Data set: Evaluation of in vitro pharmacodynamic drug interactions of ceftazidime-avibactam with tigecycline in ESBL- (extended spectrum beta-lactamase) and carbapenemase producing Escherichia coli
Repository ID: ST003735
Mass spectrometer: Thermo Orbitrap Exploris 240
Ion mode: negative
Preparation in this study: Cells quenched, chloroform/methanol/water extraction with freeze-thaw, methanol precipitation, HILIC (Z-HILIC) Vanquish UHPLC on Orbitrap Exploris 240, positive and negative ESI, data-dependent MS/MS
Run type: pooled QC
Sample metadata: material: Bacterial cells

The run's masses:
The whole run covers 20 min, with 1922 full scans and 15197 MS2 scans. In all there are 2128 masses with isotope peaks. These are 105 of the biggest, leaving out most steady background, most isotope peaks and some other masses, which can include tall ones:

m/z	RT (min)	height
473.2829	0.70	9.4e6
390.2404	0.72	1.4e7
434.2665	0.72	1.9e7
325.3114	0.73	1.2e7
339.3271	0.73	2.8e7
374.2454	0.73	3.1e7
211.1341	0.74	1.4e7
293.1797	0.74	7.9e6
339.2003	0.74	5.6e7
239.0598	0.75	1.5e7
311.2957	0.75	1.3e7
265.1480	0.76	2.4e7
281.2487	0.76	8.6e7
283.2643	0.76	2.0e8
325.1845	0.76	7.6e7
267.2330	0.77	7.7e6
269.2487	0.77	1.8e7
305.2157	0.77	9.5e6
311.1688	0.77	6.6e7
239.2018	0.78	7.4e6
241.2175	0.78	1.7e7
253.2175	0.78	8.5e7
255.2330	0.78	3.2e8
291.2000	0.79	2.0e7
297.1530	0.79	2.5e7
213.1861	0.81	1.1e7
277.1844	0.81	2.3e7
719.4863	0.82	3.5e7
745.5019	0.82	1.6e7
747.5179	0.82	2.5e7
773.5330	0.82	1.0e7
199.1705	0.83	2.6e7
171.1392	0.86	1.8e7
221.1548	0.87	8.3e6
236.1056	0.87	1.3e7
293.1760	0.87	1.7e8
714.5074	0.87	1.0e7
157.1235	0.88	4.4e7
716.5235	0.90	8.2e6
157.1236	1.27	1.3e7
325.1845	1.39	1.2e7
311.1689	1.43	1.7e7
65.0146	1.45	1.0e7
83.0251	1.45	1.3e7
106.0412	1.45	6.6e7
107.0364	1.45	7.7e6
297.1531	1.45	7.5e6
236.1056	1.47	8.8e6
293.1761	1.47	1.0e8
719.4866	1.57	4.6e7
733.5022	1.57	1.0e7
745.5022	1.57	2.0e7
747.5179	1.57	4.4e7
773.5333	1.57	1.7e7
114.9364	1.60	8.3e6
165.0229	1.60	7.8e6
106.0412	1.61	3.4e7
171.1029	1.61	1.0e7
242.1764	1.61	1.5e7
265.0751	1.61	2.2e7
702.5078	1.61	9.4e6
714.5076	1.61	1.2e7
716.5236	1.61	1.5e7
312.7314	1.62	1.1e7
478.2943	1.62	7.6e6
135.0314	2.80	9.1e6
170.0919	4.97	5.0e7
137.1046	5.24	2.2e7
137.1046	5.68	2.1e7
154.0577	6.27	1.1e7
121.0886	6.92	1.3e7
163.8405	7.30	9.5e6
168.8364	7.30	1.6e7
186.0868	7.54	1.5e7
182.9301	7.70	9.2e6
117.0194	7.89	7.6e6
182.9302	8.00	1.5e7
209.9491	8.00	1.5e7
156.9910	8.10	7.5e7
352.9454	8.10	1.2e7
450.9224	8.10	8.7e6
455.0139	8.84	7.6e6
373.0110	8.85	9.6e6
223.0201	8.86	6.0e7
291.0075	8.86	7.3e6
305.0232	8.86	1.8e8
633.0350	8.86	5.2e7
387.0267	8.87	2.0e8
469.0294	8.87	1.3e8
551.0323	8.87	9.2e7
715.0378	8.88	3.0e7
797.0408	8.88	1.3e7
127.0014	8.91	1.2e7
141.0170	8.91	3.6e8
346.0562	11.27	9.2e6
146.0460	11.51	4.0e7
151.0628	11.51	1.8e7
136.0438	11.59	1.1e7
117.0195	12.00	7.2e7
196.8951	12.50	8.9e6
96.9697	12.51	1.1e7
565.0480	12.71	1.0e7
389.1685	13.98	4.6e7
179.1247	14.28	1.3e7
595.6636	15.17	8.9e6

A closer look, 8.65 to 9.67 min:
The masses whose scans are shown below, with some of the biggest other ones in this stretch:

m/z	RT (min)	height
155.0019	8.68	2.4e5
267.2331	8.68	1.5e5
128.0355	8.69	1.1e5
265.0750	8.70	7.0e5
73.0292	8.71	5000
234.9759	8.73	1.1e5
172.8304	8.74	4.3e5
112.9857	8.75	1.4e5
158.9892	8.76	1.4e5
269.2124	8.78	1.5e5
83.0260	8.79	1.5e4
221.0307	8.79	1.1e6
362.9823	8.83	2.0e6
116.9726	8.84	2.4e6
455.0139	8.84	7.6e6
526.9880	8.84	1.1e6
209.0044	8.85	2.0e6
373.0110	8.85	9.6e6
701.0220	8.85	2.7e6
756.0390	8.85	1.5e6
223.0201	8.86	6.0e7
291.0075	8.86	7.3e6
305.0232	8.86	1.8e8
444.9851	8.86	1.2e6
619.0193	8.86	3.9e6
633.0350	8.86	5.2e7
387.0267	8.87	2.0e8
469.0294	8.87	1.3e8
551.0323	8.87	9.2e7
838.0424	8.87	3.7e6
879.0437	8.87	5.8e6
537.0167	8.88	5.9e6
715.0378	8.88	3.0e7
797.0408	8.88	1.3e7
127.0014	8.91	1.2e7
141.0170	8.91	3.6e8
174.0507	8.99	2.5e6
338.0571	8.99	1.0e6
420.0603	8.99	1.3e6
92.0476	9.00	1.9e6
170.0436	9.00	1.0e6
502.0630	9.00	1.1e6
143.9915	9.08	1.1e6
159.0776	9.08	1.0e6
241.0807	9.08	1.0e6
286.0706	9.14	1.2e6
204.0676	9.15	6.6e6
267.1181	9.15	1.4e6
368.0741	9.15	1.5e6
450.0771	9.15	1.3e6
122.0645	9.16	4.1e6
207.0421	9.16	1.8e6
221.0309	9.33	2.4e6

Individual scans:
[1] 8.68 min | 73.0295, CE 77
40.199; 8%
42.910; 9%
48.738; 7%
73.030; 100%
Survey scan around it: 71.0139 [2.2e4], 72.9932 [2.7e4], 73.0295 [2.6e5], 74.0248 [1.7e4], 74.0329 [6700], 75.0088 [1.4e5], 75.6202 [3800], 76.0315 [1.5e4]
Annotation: Ion formula C3H5O2-; adduct and structure open. A better scan would help confirm this.

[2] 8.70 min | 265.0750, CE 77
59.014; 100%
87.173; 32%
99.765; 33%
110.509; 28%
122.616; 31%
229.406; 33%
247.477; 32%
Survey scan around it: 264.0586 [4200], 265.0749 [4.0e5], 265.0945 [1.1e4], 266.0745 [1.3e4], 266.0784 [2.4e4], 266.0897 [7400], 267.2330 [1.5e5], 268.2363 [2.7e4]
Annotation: Ion formula C10H17O6S-; adduct and structure open. A better scan would help confirm this. Much of the strong signal is not assigned to this ion.

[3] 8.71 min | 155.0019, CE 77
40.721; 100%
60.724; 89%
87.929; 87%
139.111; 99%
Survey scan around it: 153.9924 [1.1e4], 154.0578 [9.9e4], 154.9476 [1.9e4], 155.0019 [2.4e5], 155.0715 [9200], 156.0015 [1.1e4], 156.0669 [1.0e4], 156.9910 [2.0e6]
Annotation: Tentative composition C3H7O5S-. A better scan would help confirm this. Much of the strong signal is not assigned to this ion.

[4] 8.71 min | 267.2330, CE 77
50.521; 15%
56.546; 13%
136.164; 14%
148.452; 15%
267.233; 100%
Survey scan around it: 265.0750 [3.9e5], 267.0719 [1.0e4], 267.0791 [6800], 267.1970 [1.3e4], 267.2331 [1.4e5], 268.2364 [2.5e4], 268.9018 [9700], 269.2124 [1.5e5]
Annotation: Tentative composition C17H31O2-. A better scan would help confirm this.

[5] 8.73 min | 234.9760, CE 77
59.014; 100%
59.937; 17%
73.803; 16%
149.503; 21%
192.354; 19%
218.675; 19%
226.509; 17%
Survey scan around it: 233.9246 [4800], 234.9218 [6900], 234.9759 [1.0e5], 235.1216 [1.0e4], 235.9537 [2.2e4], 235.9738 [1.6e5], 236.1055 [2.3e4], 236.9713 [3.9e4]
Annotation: Reads as inorganic or metal-containing ion. A better scan would help confirm this.

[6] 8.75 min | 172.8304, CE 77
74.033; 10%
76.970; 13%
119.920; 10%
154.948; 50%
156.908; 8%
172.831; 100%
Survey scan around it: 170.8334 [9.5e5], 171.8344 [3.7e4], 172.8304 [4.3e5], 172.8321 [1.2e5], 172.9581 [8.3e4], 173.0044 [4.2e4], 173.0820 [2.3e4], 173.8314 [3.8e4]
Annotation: Reads as inorganic or metal-containing ion.

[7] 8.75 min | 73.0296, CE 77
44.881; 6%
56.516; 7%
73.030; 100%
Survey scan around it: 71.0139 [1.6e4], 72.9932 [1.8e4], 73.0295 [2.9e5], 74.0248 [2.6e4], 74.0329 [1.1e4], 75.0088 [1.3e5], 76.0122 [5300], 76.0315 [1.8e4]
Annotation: Tentative composition C3H5O2-. A better scan would help confirm this.

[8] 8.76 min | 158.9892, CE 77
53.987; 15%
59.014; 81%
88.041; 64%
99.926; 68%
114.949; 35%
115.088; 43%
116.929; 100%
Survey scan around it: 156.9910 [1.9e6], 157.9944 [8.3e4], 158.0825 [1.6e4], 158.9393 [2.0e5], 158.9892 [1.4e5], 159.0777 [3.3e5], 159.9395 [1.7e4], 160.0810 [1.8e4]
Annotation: No formula scored well. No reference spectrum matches. The spectrum may be mixed.

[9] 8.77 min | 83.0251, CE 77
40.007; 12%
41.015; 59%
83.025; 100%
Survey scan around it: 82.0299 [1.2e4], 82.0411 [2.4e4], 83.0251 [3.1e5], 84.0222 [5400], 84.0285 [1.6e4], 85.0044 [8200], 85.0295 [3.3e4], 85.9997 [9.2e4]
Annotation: Ion C3H3N2O-, likely [M-H]- of C3H4N2O; structure open.
Chance of each structure for C3H4N2O [M-H]-:
- N-cyanoacetamide, CC(=O)NC#N (0.45)
- none of these (0.55)

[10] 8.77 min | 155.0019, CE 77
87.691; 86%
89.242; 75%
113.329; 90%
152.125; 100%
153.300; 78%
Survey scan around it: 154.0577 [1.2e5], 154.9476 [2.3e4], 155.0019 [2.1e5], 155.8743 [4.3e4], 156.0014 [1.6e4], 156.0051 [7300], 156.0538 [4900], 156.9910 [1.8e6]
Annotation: Tentative composition C3H7O5S-. A better scan would help confirm this. Much of the strong signal is not assigned to this ion.

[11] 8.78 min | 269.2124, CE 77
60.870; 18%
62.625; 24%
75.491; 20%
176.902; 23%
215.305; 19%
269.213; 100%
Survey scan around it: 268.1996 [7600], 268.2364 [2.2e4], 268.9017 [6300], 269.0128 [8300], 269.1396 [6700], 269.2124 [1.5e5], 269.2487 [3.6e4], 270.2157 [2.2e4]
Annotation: Tentative composition C16H29O3-. A better scan would help confirm this.

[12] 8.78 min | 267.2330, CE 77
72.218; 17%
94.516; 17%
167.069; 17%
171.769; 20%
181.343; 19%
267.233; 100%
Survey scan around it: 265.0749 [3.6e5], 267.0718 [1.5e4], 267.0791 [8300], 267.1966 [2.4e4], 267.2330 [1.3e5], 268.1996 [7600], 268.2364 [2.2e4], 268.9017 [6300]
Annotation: Tentative composition C17H31O2-. A better scan would help confirm this.

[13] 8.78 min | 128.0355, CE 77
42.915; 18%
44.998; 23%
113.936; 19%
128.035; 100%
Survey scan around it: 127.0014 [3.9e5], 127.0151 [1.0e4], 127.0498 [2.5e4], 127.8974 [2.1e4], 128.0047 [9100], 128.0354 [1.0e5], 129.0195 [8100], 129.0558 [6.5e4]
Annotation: Ion formula C5H6NO3-; adduct and structure open.

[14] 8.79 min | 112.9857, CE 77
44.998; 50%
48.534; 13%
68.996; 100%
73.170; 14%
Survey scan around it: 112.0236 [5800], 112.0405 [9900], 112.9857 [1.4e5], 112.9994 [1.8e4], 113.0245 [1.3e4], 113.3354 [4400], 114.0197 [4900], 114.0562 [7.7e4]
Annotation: Likely Trifluoroacetic acid, O=C(O)C(F)(F)F (C2HF3O2, [M-H]-). Class: Carboxylic acids and derivatives.
Peak assignments:
- m/z 68.996 CF3- loss of CO2
Chance of each structure for C2HF3O2 [M-H]-:
- Trifluoroacetic acid, O=C(O)C(F)(F)F (0.81)
- none of these (0.19)

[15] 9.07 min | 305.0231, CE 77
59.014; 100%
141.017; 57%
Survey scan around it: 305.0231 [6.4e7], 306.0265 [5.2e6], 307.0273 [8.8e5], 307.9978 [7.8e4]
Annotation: Probably not a sample metabolite as such: salt cluster ion, C8H12O8Na3-.

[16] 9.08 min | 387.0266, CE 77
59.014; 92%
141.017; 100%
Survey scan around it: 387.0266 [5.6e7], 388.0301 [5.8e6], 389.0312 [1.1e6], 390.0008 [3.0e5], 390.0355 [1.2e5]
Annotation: Probably not a sample metabolite as such: salt cluster ion, C10H15O10Na4-.

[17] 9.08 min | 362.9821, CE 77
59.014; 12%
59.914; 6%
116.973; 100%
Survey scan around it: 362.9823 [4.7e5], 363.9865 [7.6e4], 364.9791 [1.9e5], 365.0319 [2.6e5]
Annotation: Probably not a sample metabolite as such: salt cluster ion, C8H12O8ClNa4-.

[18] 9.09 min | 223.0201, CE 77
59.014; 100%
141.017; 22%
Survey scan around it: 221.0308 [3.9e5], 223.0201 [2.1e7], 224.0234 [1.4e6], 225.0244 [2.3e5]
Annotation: Probably not a sample metabolite as such: salt cluster ion, C6H9O6Na2-.

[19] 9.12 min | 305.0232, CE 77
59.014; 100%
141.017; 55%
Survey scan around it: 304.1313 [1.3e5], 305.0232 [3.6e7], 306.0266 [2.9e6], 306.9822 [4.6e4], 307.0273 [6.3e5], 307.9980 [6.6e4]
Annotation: Probably not a sample metabolite as such: salt cluster ion, C8H12O8Na3-.

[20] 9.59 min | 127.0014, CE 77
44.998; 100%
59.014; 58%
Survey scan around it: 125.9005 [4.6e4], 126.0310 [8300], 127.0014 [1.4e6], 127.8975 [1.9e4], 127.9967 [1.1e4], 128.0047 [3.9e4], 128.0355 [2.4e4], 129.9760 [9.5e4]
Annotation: Probably not a sample metabolite as such: salt cluster ion, C3H4O4Na-. A better scan would help confirm this.

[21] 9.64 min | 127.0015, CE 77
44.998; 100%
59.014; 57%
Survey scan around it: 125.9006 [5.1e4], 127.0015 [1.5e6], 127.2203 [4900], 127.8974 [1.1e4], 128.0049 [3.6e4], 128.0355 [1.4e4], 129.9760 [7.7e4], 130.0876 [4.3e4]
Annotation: Probably not a sample metabolite as such: salt cluster ion, C3H4O4Na-. A better scan would help confirm this.

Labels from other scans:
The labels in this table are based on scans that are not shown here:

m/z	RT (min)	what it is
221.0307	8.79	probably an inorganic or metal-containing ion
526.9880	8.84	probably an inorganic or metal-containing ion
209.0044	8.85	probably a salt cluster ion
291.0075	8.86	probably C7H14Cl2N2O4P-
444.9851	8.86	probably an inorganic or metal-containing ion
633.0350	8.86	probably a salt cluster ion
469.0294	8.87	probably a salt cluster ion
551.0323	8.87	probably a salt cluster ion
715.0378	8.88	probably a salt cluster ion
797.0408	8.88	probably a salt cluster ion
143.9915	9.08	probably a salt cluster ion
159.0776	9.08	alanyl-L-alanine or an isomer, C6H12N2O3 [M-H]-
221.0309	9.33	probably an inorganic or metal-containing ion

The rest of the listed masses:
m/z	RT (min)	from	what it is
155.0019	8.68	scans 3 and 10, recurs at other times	tentatively C3H7O5S- (the spectrum may be mixed) (perhaps background, or a peak's tail)
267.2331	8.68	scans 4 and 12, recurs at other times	tentatively C17H31O2- (perhaps background, or a peak's tail)
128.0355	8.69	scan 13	probably C5H6NO3-
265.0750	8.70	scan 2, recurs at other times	probably C10H17O6S- (the spectrum may be mixed) (perhaps background, or a peak's tail)
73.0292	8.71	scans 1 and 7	probably C3H5O2-
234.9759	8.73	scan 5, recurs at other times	probably an inorganic or metal-containing ion (perhaps background, or a peak's tail)
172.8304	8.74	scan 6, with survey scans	probably an isotope peak of 170.8334
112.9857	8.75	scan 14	likely Trifluoroacetic acid, C2HF3O2 [M-H]-, usually a lab contaminant
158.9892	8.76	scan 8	unlabelled
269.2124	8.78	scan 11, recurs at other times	tentatively C16H29O3- (perhaps background, or a peak's tail)
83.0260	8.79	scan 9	probably C3H4N2O [M-H]-
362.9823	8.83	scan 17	probably a salt cluster ion
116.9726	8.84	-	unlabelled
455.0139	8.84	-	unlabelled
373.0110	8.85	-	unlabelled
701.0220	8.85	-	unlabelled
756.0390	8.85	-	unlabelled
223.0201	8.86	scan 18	probably a salt cluster ion
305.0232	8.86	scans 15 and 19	probably a salt cluster ion
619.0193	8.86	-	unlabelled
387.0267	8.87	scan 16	probably a salt cluster ion
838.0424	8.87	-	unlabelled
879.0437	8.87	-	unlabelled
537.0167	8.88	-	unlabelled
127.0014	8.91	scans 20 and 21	probably a salt cluster ion
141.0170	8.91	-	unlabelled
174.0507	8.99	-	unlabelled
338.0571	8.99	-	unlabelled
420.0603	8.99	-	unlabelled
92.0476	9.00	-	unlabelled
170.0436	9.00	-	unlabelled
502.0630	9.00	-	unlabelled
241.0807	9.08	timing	probably [M-H+CH3COONa]- of the molecule that gives 159.0776 (alanyl-L-alanine or an isomer)
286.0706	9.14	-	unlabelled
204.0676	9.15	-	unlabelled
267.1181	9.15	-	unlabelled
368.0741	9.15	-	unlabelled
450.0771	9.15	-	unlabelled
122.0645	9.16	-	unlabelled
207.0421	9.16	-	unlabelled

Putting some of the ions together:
- At 9.08 min, 2 masses probably come from one molecule, alanyl-L-alanine or an isomer (C6H12N2O3): 159.0776 [M-H]- and 241.0807 [M-H+CH3COONa]-.